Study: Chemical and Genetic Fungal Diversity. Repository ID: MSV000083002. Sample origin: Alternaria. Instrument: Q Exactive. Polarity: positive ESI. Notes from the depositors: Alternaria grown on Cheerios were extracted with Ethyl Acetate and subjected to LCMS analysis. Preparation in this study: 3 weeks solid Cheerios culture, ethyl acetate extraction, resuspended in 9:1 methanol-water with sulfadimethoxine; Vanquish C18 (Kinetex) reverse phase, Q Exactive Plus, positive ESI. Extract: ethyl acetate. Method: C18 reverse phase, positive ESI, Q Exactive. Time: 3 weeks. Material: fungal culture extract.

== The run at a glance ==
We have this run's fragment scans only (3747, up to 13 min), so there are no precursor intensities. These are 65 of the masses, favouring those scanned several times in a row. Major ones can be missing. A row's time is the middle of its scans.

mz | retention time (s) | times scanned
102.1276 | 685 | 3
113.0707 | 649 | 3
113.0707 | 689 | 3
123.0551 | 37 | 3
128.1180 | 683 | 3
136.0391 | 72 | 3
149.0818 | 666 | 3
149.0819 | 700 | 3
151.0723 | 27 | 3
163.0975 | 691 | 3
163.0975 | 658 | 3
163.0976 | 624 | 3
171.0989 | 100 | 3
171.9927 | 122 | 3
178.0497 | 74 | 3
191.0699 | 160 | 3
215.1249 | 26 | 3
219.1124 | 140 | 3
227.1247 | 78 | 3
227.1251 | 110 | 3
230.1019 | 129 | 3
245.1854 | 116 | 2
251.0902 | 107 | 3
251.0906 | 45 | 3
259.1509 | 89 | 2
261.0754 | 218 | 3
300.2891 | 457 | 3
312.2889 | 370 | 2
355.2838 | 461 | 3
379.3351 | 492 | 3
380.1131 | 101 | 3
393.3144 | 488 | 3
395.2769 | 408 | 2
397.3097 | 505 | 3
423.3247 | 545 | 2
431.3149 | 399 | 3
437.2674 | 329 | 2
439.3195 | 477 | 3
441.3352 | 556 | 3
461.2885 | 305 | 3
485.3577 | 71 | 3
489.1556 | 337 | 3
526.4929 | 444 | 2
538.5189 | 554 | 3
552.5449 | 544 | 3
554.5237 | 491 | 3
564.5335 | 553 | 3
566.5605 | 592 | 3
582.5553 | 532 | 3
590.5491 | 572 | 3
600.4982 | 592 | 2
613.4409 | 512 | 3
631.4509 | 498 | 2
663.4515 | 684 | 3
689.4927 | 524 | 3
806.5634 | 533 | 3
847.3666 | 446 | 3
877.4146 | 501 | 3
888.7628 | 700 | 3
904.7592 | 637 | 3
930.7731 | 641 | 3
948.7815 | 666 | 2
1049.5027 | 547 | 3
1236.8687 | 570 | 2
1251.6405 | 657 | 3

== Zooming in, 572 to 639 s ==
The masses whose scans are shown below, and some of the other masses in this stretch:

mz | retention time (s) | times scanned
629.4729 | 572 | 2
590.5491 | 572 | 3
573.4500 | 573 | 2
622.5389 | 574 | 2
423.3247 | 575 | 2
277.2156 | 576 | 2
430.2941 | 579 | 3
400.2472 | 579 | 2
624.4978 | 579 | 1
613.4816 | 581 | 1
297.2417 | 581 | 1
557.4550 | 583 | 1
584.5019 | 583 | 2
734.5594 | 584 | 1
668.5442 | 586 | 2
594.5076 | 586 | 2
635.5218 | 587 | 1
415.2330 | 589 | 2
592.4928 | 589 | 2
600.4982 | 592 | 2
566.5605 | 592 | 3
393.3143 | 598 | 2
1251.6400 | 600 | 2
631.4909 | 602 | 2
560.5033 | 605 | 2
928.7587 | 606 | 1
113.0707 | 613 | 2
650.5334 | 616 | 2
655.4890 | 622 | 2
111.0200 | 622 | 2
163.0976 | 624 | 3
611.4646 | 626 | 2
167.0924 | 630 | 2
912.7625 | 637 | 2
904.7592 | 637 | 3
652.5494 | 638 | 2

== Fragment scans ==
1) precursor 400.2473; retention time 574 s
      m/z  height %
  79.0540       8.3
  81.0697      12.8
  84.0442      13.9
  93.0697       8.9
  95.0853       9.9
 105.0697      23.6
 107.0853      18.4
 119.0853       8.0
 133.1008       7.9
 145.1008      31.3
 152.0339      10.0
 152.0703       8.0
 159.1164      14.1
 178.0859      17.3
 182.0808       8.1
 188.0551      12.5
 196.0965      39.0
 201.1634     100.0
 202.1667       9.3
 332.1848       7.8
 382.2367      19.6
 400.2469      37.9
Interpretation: Neutral formula C24H33NO4 ([M+H]+); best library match Altersetin, SMILES CC=CC=CC1C=CC2CC(C)CCC2C1(C)C(O)=C1C(=O)C(C(C)O)N=C1O. The isomer CC=CC=CC1C=CC2CC(C)CCC2C1(C)C(=O)c1c(O)[nH]c(C(C)O)c1O fits about as well.
Peak formulas, by exact mass: 400.2469 = C24H34NO4+ precursor; 382.2367 = C24H32NO3+ loss of H2O; 332.1848 = C19H26NO4+ loss of C5H8; 201.1634 = C15H21+; 196.0965 = C10H14NO3+; 182.0808 = C9H12NO3+; 178.0859 = C10H12NO2+; 159.1164 = C12H15+; 152.0703 = C8H10NO2+; 152.0339 = C7H6NO3+; 145.1008 = C11H13+; 133.1008 = C10H13+; 119.0853 = C9H11+; 107.0853 = C8H11+; 105.0697 = C8H9+; 95.0853 = C7H11+; 93.0697 = C7H9+; 84.0442 = C4H6NO+; 81.0697 = C6H9+; 79.0540 = C6H7+

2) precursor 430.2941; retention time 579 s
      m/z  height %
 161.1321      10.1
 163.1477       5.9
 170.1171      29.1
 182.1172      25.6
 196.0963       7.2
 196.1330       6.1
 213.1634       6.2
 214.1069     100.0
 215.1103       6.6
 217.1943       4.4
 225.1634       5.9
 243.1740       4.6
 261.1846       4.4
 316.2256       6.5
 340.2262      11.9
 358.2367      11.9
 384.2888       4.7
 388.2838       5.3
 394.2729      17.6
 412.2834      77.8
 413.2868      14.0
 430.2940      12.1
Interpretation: C26H39NO4, [M+H]+, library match (level 2). SMILES CCC(C)c1c(O)c(C(=O)C2C3C(C)CC(C)CC3C=CC2C2(C)OC2C)c(O)n1C.
Peak formulas, by exact mass: 430.2940 = C26H40NO4+ precursor; 412.2834 = C26H38NO3+ loss of H2O; 394.2729 = C26H36NO2+ loss of 2 H2O; 388.2838 = C24H38NO3+ loss of C2H2O; 384.2888 = C25H38NO2+ loss of CH2O2; 358.2367 = C22H32NO3+ (piece *C1C=CC2CC(C)CC(C)C2C1C(=O)c1c(O)c(C(C)CC)n(C)c1O); 340.2262 = C22H30NO2+ loss of C4H10O2; 316.2256 = C20H30NO2+; 261.1846 = C17H25O2+ (piece *C(=O)C1C2C(C)CC(C)CC2C=CC1C1(C)OC1C); 243.1740 = C17H23O+; 225.1634 = C17H21+; 217.1943 = C16H25+; 214.1069 = C10H16NO4+; 213.1634 = C16H21+; 196.1330 = C11H18NO2+; 196.0963 = C10H14NO3+ (piece *C(=O)c1c(O)c(C(C)CC)n(C)c1O); 182.1172 = C10H16NO2+; 170.1171 = C9H16NO2+ (piece *c1c(O)c(C(C)CC)n(C)c1O); 163.1477 = C12H19+; 161.1321 = C12H17+

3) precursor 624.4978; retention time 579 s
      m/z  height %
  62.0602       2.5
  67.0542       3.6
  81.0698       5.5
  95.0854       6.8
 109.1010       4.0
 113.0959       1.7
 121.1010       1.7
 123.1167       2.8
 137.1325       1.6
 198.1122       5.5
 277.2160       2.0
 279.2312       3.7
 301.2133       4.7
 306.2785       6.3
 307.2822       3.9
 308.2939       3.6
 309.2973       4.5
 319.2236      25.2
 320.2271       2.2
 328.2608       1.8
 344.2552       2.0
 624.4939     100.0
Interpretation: By mass alone: 137.1325 C10H17+, 123.1167 C9H15+, 113.0959 C7H13O+, 109.1010 C8H13+, 95.0854 C7H11+, 81.0698 C6H9+, 67.0542 C5H7+, 62.0602 C2H8NO+.

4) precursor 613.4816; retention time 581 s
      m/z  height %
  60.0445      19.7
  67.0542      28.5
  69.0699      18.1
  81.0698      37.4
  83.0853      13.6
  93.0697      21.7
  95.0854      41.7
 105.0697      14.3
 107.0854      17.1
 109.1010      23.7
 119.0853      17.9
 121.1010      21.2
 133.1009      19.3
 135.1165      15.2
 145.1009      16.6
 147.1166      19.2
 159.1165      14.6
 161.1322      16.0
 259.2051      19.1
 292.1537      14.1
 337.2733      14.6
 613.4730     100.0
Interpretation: By mass alone: 161.1322 C12H17+, 159.1165 C12H15+, 147.1166 C11H15+, 145.1009 C11H13+, 135.1165 C10H15+, 133.1009 C10H13+, 119.0853 C9H11+, 109.1010 C8H13+, 107.0854 C8H11+, 105.0697 C8H9+, 95.0854 C7H11+, 93.0697 C7H9+, 83.0853 C6H11+, 81.0698 C6H9+, 69.0699 C5H9+, 67.0542 C5H7+, 60.0445 C2H6NO+.

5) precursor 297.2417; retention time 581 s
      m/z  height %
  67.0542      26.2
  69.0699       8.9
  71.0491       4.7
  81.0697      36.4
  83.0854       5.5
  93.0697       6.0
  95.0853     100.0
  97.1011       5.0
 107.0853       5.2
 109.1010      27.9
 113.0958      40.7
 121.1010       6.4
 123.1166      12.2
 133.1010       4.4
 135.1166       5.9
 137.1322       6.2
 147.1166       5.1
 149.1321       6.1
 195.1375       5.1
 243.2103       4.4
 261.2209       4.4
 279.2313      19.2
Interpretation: Composition C18H33O3+; not identified further.
Peak formulas, by exact mass: 279.2313 = C18H31O2+ loss of H2O; 261.2209 = C18H29O+ loss of 2 H2O; 243.2103 = C18H27+ loss of 3 H2O; 195.1375 = C12H19O2+; 149.1321 = C11H17+; 147.1166 = C11H15+; 137.1322 = C10H17+; 135.1166 = C10H15+; 133.1010 = C10H13+; 123.1166 = C9H15+; 113.0958 = C7H13O+; 109.1010 = C8H13+; 107.0853 = C8H11+; 97.1011 = C7H13+; 95.0853 = C7H11+; 93.0697 = C7H9+; 83.0854 = C6H11+; 81.0697 = C6H9+; 71.0491 = C4H7O+; 69.0699 = C5H9+; 67.0542 = C5H7+

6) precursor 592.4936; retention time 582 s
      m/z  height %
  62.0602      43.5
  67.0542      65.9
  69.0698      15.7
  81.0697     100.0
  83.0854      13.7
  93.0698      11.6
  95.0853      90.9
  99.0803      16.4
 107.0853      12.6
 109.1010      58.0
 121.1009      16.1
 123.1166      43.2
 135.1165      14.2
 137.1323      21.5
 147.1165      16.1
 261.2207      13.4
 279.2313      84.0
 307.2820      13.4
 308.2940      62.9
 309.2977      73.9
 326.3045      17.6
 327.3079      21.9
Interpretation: Composition C36H66NO5+; not identified further.
Peak formulas, by exact mass: 326.3045 = C20H40NO2+; 308.2940 = C20H38NO+; 279.2313 = C18H31O2+; 261.2207 = C18H29O+; 147.1165 = C11H15+; 137.1323 = C10H17+; 135.1165 = C10H15+; 123.1166 = C9H15+; 109.1010 = C8H13+; 107.0853 = C8H11+; 99.0803 = C6H11O+; 95.0853 = C7H11+; 93.0698 = C7H9+; 83.0854 = C6H11+; 81.0697 = C6H9+; 69.0698 = C5H9+; 67.0542 = C5H7+

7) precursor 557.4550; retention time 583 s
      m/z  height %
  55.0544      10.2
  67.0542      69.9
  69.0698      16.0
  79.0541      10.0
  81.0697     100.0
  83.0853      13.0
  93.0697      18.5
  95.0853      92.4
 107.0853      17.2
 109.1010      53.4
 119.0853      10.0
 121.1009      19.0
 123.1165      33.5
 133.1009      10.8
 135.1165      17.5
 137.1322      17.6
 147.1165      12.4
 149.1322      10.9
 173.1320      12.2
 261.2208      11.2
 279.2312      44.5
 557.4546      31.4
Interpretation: Composition C36H61O4+; not identified further.
Peak formulas, by exact mass: 557.4546 = C36H61O4+ precursor; 279.2312 = C18H31O2+; 261.2208 = C18H29O+; 173.1320 = C13H17+; 149.1322 = C11H17+; 147.1165 = C11H15+; 137.1322 = C10H17+; 135.1165 = C10H15+; 133.1009 = C10H13+; 123.1165 = C9H15+; 119.0853 = C9H11+; 109.1010 = C8H13+; 107.0853 = C8H11+; 95.0853 = C7H11+; 93.0697 = C7H9+; 83.0853 = C6H11+; 81.0697 = C6H9+; 79.0541 = C6H7+; 69.0698 = C5H9+; 67.0542 = C5H7+; 55.0544 = C4H7+

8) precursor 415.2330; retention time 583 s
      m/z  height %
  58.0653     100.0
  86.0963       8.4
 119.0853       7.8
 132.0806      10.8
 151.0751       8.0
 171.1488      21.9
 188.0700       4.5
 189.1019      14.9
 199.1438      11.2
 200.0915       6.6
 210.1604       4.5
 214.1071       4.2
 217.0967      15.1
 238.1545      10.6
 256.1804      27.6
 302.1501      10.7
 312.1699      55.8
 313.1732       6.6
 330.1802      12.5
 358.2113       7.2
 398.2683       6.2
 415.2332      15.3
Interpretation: [M+H]+ of C22H30N4O4. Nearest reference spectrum Tentoxin, CC(C)CC1NC(=O)C(C)N(C)C(=O)CNC(=O)C(=Cc2ccccc2)N(C)C1=O; the fit is partial, so an isomer is as likely.
Peak formulas, by exact mass: 415.2332 = C22H31N4O4+ precursor; 358.2113 = C20H28N3O3+ loss of C2H3NO; 330.1802 = C18H24N3O3+ loss of C4H7NO; 312.1699 = C18H22N3O2+; 302.1501 = C16H20N3O3+; 256.1804 = C16H22N3+; 238.1545 = C12H20N3O2+; 217.0967 = C12H13N2O2+; 210.1604 = C11H20N3O+; 199.1438 = C10H19N2O2+; 189.1019 = C11H13N2O+; 188.0700 = C11H10NO2+; 171.1488 = C9H19N2O+; 132.0806 = C9H10N+; 86.0963 = C5H12N+; 58.0653 = C3H8N+

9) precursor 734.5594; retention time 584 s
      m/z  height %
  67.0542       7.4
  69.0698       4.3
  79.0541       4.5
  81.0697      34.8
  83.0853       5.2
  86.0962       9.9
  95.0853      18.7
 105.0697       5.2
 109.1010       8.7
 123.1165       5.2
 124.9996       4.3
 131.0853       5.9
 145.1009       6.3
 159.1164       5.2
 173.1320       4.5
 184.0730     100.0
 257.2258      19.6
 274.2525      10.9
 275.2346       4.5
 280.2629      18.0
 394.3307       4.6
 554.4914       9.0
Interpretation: By mass alone: 159.1164 C12H15+, 145.1009 C11H13+, 131.0853 C10H11+, 123.1165 C9H15+, 109.1010 C8H13+, 105.0697 C8H9+, 95.0853 C7H11+, 86.0962 C5H12N+, 83.0853 C6H11+, 81.0697 C6H9+, 67.0542 C5H7+.

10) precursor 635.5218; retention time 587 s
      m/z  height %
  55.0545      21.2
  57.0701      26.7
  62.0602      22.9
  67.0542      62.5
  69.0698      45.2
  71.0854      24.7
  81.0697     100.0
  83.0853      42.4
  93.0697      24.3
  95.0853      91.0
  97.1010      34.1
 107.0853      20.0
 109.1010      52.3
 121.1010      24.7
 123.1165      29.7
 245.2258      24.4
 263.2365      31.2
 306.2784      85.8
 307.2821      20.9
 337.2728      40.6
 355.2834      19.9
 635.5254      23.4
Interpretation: Tentative composition C39H71O6+. Another ion of the same compound would help confirm this.
Peak formulas, by exact mass: 635.5254 = C39H71O6+ precursor; 355.2834 = C21H39O4+; 337.2728 = C21H37O3+; 263.2365 = C18H31O+; 245.2258 = C18H29+; 123.1165 = C9H15+; 109.1010 = C8H13+; 107.0853 = C8H11+; 97.1010 = C7H13+; 95.0853 = C7H11+; 93.0697 = C7H9+; 83.0853 = C6H11+; 81.0697 = C6H9+; 71.0854 = C5H11+; 69.0698 = C5H9+; 67.0542 = C5H7+; 57.0701 = C4H9+; 55.0545 = C4H7+

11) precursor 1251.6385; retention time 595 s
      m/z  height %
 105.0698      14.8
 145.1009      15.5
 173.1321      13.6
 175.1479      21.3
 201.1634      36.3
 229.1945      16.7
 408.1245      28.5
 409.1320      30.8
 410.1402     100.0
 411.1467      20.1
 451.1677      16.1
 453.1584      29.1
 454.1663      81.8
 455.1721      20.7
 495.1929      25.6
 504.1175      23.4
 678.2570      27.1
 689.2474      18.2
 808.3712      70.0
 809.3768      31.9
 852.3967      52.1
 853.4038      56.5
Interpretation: By mass alone: 173.1321 C13H17+, 145.1009 C11H13+, 105.0698 C8H9+.

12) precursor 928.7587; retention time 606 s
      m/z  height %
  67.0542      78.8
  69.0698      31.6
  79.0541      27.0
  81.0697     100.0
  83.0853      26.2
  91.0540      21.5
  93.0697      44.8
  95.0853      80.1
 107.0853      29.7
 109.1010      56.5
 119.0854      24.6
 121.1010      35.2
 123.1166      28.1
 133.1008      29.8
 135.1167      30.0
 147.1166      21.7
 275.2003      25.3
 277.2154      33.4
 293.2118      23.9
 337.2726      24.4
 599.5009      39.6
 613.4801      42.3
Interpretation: Tentative composition C57H102NO8+.
Peak formulas, by exact mass: 613.4801 = C39H65O5+; 599.5009 = C39H67O4+; 337.2726 = C21H37O3+; 277.2154 = C18H29O2+; 275.2003 = C18H27O2+; 147.1166 = C11H15+; 135.1167 = C10H15+; 133.1008 = C10H13+; 123.1166 = C9H15+; 119.0854 = C9H11+; 109.1010 = C8H13+; 107.0853 = C8H11+; 95.0853 = C7H11+; 93.0697 = C7H9+; 91.0540 = C7H7+; 83.0853 = C6H11+; 81.0697 = C6H9+; 79.0541 = C6H7+; 69.0698 = C5H9+; 67.0542 = C5H7+

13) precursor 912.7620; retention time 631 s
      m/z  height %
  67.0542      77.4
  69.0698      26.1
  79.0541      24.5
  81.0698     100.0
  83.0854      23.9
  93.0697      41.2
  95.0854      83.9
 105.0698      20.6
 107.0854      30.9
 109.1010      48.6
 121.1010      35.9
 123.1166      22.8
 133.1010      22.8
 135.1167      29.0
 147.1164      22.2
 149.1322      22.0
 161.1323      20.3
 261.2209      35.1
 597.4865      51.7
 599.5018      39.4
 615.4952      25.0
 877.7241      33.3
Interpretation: Tentative composition C57H102NO7+.
Peak formulas, by exact mass: 877.7241 = C57H97O6+ loss of H2O + NH3; 615.4952 = C39H67O5+; 599.5018 = C39H67O4+; 597.4865 = C39H65O4+; 261.2209 = C18H29O+; 161.1323 = C12H17+; 149.1322 = C11H17+; 147.1164 = C11H15+; 135.1167 = C10H15+; 133.1010 = C10H13+; 123.1166 = C9H15+; 109.1010 = C8H13+; 107.0854 = C8H11+; 105.0698 = C8H9+; 95.0854 = C7H11+; 93.0697 = C7H9+; 83.0854 = C6H11+; 81.0698 = C6H9+; 79.0541 = C6H7+; 69.0698 = C5H9+; 67.0542 = C5H7+

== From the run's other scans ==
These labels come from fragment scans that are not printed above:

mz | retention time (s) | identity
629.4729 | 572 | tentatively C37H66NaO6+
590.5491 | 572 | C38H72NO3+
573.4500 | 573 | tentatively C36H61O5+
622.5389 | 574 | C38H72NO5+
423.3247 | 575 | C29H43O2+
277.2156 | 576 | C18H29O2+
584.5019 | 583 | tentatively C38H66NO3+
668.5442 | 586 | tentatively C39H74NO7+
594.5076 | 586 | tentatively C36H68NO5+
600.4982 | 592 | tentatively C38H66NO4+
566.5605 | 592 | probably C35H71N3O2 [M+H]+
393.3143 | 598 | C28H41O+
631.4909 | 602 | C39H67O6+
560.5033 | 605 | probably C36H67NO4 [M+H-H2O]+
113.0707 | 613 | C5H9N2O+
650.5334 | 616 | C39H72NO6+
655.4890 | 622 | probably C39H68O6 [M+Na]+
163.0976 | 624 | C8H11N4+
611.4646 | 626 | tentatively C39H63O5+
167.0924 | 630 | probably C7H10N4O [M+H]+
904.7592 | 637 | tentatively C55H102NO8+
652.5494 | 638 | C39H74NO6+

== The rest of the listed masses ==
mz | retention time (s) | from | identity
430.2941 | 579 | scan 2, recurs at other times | putatively CCC(C)c1c(O)c(C(=O)C2C3C(C)CC(C)CC3C=CC2C2(C)OC2C)c(O)n1C, C26H39NO4 [M+H]+ (perhaps background, or a peak's tail)
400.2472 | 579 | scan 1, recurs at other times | putatively Altersetin or an isomer, C24H33NO4 [M+H]+ (perhaps background, or a peak's tail)
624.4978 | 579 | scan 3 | unassigned
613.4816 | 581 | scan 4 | unassigned
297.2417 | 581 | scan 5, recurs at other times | C18H33O3+ (perhaps background, or a peak's tail)
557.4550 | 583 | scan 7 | C36H61O4+
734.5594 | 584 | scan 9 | unassigned
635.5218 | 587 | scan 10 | tentatively C39H71O6+
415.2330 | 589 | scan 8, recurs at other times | tentatively Tentoxin or an isomer, C22H30N4O4 [M+H]+ (perhaps background, or a peak's tail)
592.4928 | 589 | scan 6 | C36H66NO5+
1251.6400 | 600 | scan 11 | unassigned
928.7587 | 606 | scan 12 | tentatively C57H102NO8+
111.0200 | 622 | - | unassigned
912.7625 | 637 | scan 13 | tentatively C57H102NO7+